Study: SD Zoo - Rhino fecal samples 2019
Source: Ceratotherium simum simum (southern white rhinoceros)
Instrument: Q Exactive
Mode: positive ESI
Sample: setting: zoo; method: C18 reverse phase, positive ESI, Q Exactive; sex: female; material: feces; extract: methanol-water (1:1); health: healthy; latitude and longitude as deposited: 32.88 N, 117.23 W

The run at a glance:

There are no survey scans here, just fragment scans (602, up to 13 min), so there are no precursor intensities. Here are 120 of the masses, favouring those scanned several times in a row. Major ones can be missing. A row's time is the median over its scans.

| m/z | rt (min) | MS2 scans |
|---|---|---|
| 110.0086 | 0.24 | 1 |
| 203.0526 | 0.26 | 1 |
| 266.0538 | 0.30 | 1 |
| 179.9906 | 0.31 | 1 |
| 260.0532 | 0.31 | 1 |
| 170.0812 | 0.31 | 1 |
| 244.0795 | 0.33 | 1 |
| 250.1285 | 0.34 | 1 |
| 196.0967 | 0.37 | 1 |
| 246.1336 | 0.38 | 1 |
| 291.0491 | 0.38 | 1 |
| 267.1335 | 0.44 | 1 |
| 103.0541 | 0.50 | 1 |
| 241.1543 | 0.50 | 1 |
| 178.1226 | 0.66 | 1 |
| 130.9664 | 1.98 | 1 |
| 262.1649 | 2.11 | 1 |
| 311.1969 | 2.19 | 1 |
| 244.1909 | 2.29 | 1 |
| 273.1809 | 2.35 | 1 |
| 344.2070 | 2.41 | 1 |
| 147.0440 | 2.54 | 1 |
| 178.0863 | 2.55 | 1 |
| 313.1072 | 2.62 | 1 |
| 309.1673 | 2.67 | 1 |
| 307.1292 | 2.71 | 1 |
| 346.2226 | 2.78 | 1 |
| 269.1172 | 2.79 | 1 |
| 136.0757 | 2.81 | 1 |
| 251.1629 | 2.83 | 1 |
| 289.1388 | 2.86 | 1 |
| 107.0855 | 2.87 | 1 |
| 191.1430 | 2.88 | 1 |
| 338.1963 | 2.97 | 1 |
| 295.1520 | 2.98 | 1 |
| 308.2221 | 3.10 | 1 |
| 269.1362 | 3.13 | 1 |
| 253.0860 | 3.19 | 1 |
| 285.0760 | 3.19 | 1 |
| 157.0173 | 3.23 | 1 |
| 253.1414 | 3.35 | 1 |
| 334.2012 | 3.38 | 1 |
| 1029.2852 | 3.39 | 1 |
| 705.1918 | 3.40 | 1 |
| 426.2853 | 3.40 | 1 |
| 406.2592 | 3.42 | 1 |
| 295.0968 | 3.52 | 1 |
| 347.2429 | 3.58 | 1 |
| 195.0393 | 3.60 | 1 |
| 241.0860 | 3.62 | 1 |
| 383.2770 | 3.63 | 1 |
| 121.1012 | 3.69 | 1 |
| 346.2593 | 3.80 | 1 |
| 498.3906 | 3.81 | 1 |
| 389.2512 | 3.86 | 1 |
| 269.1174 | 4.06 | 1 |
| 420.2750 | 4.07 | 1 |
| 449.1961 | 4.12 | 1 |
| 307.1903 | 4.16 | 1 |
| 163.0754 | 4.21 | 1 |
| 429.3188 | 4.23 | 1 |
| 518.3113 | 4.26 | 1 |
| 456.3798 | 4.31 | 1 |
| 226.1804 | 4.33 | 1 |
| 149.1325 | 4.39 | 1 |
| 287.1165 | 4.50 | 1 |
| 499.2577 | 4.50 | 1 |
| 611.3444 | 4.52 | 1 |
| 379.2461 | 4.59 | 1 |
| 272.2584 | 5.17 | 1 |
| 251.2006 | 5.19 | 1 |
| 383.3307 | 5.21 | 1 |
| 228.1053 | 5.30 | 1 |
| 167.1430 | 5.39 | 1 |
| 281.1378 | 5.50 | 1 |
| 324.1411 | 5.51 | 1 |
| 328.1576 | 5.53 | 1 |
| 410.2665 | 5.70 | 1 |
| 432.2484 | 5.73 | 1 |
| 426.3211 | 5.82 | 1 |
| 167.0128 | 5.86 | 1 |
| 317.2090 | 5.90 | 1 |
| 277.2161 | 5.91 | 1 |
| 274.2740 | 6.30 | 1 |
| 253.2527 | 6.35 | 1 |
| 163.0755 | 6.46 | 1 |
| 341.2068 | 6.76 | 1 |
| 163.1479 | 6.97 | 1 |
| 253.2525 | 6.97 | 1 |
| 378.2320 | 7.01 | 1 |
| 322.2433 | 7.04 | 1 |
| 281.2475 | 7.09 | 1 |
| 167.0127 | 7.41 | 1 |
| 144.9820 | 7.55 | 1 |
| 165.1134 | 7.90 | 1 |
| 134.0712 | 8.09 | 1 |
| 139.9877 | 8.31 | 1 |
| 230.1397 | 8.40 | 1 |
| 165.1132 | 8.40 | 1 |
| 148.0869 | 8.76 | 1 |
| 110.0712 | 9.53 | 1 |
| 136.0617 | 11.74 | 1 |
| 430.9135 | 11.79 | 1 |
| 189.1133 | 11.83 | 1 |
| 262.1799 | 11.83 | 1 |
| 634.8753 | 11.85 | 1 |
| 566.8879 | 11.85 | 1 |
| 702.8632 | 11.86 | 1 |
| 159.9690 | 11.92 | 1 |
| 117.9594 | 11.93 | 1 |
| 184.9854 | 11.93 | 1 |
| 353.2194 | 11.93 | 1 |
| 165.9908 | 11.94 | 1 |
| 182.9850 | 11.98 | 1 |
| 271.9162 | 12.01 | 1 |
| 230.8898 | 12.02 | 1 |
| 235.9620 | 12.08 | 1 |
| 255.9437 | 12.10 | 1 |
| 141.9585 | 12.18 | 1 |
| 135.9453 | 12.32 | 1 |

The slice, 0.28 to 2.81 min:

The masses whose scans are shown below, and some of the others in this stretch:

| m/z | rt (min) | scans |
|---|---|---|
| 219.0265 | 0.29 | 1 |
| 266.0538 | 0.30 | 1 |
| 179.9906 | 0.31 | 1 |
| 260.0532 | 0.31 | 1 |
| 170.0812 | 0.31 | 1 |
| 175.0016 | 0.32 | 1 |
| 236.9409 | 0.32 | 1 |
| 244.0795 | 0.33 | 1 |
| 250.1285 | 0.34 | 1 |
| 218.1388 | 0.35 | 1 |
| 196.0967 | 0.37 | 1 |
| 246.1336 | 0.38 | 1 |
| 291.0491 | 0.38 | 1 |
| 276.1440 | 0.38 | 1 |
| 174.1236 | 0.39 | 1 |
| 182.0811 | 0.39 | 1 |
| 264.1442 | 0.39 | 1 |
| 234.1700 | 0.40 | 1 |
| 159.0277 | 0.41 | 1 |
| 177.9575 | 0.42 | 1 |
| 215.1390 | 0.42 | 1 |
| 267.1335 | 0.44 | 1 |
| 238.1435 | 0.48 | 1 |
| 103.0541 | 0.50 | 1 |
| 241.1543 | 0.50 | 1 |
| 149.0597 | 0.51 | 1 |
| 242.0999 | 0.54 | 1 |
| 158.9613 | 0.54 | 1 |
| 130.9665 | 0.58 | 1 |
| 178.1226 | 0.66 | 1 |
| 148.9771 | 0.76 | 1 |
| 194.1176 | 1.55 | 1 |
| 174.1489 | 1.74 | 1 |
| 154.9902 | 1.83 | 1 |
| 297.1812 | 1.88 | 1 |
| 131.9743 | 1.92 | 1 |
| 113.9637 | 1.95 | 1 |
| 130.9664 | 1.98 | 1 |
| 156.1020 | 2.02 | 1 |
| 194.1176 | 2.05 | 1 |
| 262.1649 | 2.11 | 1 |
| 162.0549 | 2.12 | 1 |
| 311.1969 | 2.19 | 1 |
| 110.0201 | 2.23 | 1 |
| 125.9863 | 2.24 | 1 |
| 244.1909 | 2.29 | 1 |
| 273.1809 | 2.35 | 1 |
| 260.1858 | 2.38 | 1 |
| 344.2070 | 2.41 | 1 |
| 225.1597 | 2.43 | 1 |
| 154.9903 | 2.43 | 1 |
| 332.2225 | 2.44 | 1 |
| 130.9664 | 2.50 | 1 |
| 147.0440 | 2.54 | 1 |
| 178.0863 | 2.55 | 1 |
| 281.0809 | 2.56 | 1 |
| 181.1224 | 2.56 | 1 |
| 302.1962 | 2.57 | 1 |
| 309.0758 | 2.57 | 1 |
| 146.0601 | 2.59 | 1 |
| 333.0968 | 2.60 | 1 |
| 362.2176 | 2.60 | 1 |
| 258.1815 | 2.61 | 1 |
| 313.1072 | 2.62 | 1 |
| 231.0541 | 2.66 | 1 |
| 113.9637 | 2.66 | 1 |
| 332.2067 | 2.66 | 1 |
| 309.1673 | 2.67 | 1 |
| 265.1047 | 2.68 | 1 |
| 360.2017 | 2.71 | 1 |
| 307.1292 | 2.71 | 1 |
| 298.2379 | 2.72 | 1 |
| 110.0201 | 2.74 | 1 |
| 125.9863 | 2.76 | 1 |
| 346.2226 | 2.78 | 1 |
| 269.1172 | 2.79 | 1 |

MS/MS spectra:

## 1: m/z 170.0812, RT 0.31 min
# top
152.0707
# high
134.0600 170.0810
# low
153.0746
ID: pyridoxine, Cc1ncc(CO)c(CO)c1O; C8H11NO3, [M+H]+. No standard was run. Class: Pyridines and derivatives.
Peaks:
- m/z 170.0810 C8H12NO3+ precursor
- m/z 152.0707 C8H10NO2+ (loss of H2O)
- m/z 134.0600 C8H8NO+ (loss of 2 H2O)
Possible structures for C8H11NO3 [M+H]+ (probability):
- pyridoxine, Cc1ncc(CO)c(CO)c1O, p=0.90
- none of these, p=0.10

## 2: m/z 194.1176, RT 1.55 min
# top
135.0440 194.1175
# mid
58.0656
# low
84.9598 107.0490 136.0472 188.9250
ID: Tentatively (4-carboxyphenyl)methyl-trimethylazanium, C[N+](C)(C)Cc1ccc(C(=O)O)cc1 (C11H16NO2, [M]+).
Peaks:
- m/z 194.1175 C11H16NO2+ precursor
- m/z 135.0440 C8H7O2+ (loss of C3H9N)
- m/z 107.0490 C7H7O+ (loss of C4H9NO)
- m/z 58.0656 C3H8N+
Possible structures for C11H16NO2 [M]+ (probability):
- (4-carboxyphenyl)methyl-trimethylazanium, C[N+](C)(C)Cc1ccc(C(=O)O)cc1, p=0.57
- (3-carboxyphenyl)methyl-trimethylazanium, C[N+](C)(C)Cc1cccc(C(=O)O)c1, p=0.06
- none of these, p=0.37

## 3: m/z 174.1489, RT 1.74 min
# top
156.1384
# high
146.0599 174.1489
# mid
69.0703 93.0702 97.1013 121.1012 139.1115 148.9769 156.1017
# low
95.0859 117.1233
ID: Tentatively 9-aminononanoic acid, NCCCCCCCCC(=O)O (C9H19NO2, [M+H]+).
Peaks:
- m/z 174.1489 C9H20NO2+ precursor
- m/z 156.1384 C9H18NO+ (loss of H2O)
- m/z 139.1115 C9H15O+ (loss of H2O + NH3)
- m/z 121.1012 C9H13+ (loss of 2 H2O + NH3)
- m/z 97.1013 C7H13+ (loss of C2H7NO2)
- m/z 95.0859 C7H11+
- m/z 93.0702 C7H9+
- m/z 69.0703 C5H9+
Possible structures for C9H19NO2 [M+H]+ (probability):
- 9-aminononanoic acid, NCCCCCCCCC(=O)O, p=0.66
- none of these, p=0.34

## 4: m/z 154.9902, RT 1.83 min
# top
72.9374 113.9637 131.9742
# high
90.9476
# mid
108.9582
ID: Likely inorganic or metal-containing ion.

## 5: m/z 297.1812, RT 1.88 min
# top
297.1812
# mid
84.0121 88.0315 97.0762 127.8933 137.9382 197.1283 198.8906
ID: Ion C15H25N2O4+, likely [M+H]+ of C15H24N2O4; structure open. A better scan would help confirm this.
Peaks:
- m/z 297.1812 C15H25N2O4+ precursor
- m/z 197.1283 C10H17N2O2+
- m/z 97.0762 C5H9N2+
- m/z 88.0315 C7H4+•
Possible structures for C15H24N2O4 [M+H]+ (probability):
- C=CC(CN(C(=O)OC(C)(C)C)C(C)CC#N)C(=O)OC, p=0.10
- none of these, p=0.90

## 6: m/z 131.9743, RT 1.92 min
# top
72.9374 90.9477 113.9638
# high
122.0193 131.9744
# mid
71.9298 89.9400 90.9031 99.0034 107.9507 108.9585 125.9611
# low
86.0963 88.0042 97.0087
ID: Likely inorganic or metal-containing ion.

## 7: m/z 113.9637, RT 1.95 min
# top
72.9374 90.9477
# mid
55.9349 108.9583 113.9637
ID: Probably not a sample metabolite as such: iron adduct ion, FeC2H4NO+.

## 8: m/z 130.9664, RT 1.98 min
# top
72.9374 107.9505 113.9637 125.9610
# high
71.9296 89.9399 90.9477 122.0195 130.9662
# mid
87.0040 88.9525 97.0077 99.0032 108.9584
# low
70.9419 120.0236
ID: Likely inorganic or metal-containing ion.

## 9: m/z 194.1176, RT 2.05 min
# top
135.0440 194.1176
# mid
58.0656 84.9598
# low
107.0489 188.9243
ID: Tentatively (4-carboxyphenyl)methyl-trimethylazanium, C[N+](C)(C)Cc1ccc(C(=O)O)cc1 (C11H16NO2, [M]+).
Peaks:
- m/z 194.1176 C11H16NO2+ precursor
- m/z 135.0440 C8H7O2+ (loss of C3H9N)
- m/z 58.0656 C3H8N+
Possible structures for C11H16NO2 [M]+ (probability):
- (4-carboxyphenyl)methyl-trimethylazanium, C[N+](C)(C)Cc1ccc(C(=O)O)cc1, p=0.57
- (3-carboxyphenyl)methyl-trimethylazanium, C[N+](C)(C)Cc1cccc(C(=O)O)c1, p=0.06
- none of these, p=0.37

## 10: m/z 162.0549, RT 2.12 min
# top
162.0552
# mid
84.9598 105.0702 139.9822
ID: Ion formula probably C9H8NO2+.

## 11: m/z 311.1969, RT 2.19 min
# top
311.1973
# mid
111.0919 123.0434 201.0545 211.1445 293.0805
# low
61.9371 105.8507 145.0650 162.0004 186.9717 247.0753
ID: Ion formula probably C16H27N2O4+. Another ion of the same compound would help confirm this.

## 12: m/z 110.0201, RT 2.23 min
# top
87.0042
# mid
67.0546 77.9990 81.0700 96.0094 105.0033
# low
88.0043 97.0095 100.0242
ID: Likely inorganic or metal-containing ion. A better scan would help confirm this.

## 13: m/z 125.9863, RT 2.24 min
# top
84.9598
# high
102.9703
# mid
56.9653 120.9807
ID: Probably not a sample metabolite as such: calcium adduct ion, CaC3H4NO2+.

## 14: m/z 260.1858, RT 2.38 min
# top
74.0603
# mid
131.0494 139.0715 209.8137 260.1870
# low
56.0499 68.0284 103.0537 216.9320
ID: Ion formula probably C13H26NO4+.
Peaks:
- m/z 260.1870 C13H26NO4+ precursor
- m/z 131.0494 C9H7O+
- m/z 103.0537 C8H7+
- m/z 74.0603 C3H8NO+
- m/z 56.0499 C3H6N+

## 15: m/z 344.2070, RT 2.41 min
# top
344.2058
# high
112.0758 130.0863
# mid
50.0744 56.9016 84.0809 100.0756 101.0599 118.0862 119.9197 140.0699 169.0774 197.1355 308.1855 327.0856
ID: Ion formula probably C17H30NO6+.
Peaks:
- m/z 344.2058 C17H30NO6+ precursor
- m/z 308.1855 C17H26NO4+ (loss of 2 H2O)
- m/z 140.0699 C7H10NO2+
- m/z 130.0863 C6H12NO2+
- m/z 118.0862 C5H12NO2+
- m/z 112.0758 C6H10NO+
- m/z 101.0599 C5H9O2+
- m/z 100.0756 C5H10NO+
- m/z 84.0809 C5H10N+

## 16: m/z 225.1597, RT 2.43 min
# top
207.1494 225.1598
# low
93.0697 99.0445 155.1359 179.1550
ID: Ion C12H21N2O2+, likely [M+H]+ of C12H20N2O2; structure open.
Peaks:
- m/z 225.1598 C12H21N2O2+ precursor
- m/z 207.1494 C12H19N2O+ (loss of H2O)
- m/z 179.1550 C11H19N2+ (loss of CH2O2)
- m/z 99.0445 C5H7O2+
- m/z 93.0697 C7H9+

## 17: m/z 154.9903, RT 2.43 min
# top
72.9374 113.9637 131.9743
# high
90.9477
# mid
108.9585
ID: Likely inorganic or metal-containing ion.

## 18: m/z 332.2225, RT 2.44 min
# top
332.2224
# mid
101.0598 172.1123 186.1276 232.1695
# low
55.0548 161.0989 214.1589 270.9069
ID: Ion formula probably C20H30NO3+. A better scan would help confirm this.
Peaks:
- m/z 332.2224 C20H30NO3+ precursor
- m/z 232.1695 C15H22NO+
- m/z 214.1589 C15H20N+
- m/z 186.1276 C13H16N+
- m/z 172.1123 C12H14N+
- m/z 101.0598 C5H9O2+
- m/z 55.0548 C4H7+

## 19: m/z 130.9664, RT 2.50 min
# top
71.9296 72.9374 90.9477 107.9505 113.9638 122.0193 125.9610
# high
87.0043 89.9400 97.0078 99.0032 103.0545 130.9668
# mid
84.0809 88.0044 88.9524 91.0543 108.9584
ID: Probably not a sample metabolite as such: iron adduct ion, FeC2H5NO2+.

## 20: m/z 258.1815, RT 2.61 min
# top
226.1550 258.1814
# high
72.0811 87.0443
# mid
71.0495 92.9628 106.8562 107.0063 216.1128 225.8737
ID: Ion formula probably C12H24N3O3+. A better scan would help confirm this.
Peaks:
- m/z 258.1814 C12H24N3O3+ precursor
- m/z 226.1550 C11H20N3O2+ (loss of CH4O)
- m/z 87.0443 C4H7O2+
- m/z 72.0811 C4H10N+
- m/z 71.0495 C4H7O+

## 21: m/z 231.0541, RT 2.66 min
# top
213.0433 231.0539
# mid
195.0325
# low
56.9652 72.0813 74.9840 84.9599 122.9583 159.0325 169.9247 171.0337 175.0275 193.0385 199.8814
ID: Likely metal adduct ion. A better scan would help confirm this.

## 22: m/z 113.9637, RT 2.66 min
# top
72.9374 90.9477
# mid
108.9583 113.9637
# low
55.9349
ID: Probably not a sample metabolite as such: iron adduct ion, FeC2H4NO+.

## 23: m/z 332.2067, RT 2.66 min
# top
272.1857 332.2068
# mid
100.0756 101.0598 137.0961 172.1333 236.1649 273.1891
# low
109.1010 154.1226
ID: Ion C16H30NO6+, likely [M+H]+ of C16H29NO6; structure open.
Peaks:
- m/z 332.2068 C16H30NO6+ precursor
- m/z 272.1857 C14H26NO4+ (loss of C2H4O2)
- m/z 236.1649 C14H22NO2+
- m/z 172.1333 C9H18NO2+
- m/z 137.0961 C9H13O+
- m/z 101.0598 C5H9O2+
- m/z 100.0756 C5H10NO+

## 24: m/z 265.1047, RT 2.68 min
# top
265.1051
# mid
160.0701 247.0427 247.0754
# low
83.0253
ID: Composition C12H18NaO5+; not identified further. Another ion of the same compound would help confirm this.

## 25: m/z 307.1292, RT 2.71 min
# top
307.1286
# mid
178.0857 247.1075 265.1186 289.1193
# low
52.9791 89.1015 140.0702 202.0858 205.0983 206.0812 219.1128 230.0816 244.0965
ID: Ion C15H19N2O5+, likely [M+H]+ of C15H18N2O5; structure open.
Peaks:
- m/z 307.1286 C15H19N2O5+ precursor
- m/z 289.1193 C15H17N2O4+ (loss of H2O)
- m/z 265.1186 C13H17N2O4+ (loss of C2H2O)
- m/z 247.1075 C13H15N2O3+ (loss of C2H4O2)
- m/z 244.0965 C14H14NO3+ (loss of CH5NO2)
- m/z 230.0816 C13H12NO3+ (loss of C2H7NO2)
- m/z 219.1128 C12H15N2O2+ (loss of C3H4O3)
- m/z 206.0812 C11H12NO3+
- m/z 202.0858 C12H12NO2+
- m/z 178.0857 C10H12NO2+
- m/z 140.0702 C7H10NO2+

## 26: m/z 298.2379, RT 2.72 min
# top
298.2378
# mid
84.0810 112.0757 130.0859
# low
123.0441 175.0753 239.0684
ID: Ion C17H32NO3+, likely [M+H]+ of C17H31NO3; structure open.
Peaks:
- m/z 298.2378 C17H32NO3+ precursor
- m/z 130.0859 C6H12NO2+
- m/z 123.0441 C7H7O2+
- m/z 112.0757 C6H10NO+
- m/z 84.0810 C5H10N+
Possible structures for C17H31NO3 [M+H]+ (probability):
- CCCCCCCCCCC(=O)N1CCCC(C(=O)O)C1 (in silico), p=0.11
- none of these, p=0.89

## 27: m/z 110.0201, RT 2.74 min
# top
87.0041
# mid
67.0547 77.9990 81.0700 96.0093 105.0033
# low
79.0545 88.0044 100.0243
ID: Likely inorganic or metal-containing ion. A better scan would help confirm this.

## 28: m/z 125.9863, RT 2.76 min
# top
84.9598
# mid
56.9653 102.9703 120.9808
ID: Probably not a sample metabolite as such: calcium adduct ion, CaC3H4NO2+.

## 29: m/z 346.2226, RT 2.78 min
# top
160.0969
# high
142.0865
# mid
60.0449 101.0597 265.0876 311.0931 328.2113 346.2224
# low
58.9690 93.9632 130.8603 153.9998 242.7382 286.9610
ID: Ion formula probably C17H32NO6+. Another ion of the same compound would help confirm this.
Peaks:
- m/z 346.2224 C17H32NO6+ precursor
- m/z 328.2113 C17H30NO5+ (loss of H2O)
- m/z 160.0969 C7H14NO3+
- m/z 142.0865 C7H12NO2+
- m/z 101.0597 C5H9O2+
- m/z 60.0449 C2H6NO+

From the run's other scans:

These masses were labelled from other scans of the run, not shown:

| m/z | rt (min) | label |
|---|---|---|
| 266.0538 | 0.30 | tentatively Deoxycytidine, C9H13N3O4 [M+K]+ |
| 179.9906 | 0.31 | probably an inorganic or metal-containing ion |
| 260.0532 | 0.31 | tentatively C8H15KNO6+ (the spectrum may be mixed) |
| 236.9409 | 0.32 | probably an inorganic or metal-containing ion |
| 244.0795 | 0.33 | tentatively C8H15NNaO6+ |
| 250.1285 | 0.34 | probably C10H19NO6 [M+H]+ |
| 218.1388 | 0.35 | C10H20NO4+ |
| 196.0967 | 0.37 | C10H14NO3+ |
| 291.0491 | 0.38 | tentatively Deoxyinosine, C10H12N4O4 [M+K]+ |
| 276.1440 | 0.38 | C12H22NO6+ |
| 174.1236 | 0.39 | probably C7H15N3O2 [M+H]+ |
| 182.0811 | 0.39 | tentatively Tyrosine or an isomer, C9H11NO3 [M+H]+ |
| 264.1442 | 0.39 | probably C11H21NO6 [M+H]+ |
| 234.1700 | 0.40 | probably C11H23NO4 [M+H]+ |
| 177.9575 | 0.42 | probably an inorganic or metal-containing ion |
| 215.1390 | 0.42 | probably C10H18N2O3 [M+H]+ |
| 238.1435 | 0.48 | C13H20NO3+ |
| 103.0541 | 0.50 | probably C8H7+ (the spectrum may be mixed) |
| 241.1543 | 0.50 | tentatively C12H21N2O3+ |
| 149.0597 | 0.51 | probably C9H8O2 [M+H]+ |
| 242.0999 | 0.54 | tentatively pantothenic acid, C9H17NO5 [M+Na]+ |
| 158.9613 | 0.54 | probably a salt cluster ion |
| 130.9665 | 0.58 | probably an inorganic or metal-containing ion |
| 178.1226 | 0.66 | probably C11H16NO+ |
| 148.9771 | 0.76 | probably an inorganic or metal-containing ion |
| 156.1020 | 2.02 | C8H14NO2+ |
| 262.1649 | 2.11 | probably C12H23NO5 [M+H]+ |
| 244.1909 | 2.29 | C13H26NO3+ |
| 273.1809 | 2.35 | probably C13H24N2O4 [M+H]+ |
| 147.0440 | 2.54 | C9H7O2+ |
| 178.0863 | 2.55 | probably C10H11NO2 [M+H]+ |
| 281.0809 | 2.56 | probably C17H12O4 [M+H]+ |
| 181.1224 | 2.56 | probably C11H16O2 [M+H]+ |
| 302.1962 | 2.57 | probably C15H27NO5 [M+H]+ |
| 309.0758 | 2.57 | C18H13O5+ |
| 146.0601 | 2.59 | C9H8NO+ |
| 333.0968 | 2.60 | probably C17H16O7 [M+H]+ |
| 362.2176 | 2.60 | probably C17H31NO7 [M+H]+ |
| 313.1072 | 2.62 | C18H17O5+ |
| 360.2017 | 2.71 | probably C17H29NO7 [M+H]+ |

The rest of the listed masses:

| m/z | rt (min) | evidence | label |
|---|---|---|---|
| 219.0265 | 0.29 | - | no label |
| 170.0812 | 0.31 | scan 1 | pyridoxine, C8H11NO3 [M+H]+ |
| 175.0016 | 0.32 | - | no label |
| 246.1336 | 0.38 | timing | probably [M+H-H2O]+ of the molecule that gives 264.1442 (C11H21NO6) |
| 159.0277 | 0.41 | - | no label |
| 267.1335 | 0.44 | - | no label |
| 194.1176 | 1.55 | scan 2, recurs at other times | tentatively (4-carboxyphenyl)methyl-trimethylazanium, C11H16NO2 [M]+, usually a lab contaminant (perhaps background, or a peak's tail) |
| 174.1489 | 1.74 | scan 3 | tentatively 9-aminononanoic acid, C9H19NO2 [M+H]+ |
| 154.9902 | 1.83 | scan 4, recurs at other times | probably an inorganic or metal-containing ion (perhaps background, or a peak's tail) |
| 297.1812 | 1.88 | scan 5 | probably C15H24N2O4 [M+H]+ |
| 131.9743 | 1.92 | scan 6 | probably an inorganic or metal-containing ion |
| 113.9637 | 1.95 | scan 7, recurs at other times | probably an iron adduct ion (perhaps background, or a peak's tail) |
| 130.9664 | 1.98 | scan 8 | probably an inorganic or metal-containing ion |
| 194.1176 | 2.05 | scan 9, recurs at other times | tentatively (4-carboxyphenyl)methyl-trimethylazanium, C11H16NO2 [M]+, usually a lab contaminant (perhaps background, or a peak's tail) |
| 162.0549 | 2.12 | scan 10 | tentatively C9H8NO2+ |
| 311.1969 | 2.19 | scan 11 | tentatively C16H27N2O4+ |
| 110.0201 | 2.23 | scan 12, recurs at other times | probably an inorganic or metal-containing ion (perhaps background, or a peak's tail) |
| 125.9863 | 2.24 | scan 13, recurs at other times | probably a calcium adduct ion (perhaps background, or a peak's tail) |
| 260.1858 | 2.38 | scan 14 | tentatively C13H26NO4+ |
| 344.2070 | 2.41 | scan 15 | tentatively C17H30NO6+ |
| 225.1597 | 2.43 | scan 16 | probably C12H20N2O2 [M+H]+ |
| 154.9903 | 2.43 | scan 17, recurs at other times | probably an inorganic or metal-containing ion (perhaps background, or a peak's tail) |
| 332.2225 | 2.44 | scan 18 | tentatively C20H30NO3+ |
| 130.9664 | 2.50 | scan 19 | probably an iron adduct ion |
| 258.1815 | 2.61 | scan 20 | tentatively C12H24N3O3+ |
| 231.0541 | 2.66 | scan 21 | probably a metal adduct ion |
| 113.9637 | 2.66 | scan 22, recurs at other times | probably an iron adduct ion (perhaps background, or a peak's tail) |
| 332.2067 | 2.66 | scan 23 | probably C16H29NO6 [M+H]+ |
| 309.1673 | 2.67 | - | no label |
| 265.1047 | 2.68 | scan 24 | probably C12H18NaO5+ |
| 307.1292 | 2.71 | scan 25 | probably C15H18N2O5 [M+H]+ |
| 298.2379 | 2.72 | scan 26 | probably C17H31NO3 [M+H]+ |
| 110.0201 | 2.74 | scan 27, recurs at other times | probably an inorganic or metal-containing ion (perhaps background, or a peak's tail) |
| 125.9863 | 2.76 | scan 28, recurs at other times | probably a calcium adduct ion (perhaps background, or a peak's tail) |
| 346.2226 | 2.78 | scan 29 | tentatively C17H32NO6+ |
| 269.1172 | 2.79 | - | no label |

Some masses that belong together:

- At 0.39 min, 2 masses probably come from one molecule, C11H21NO6: 264.1442 [M+H]+ and 246.1336 [M+H-H2O]+.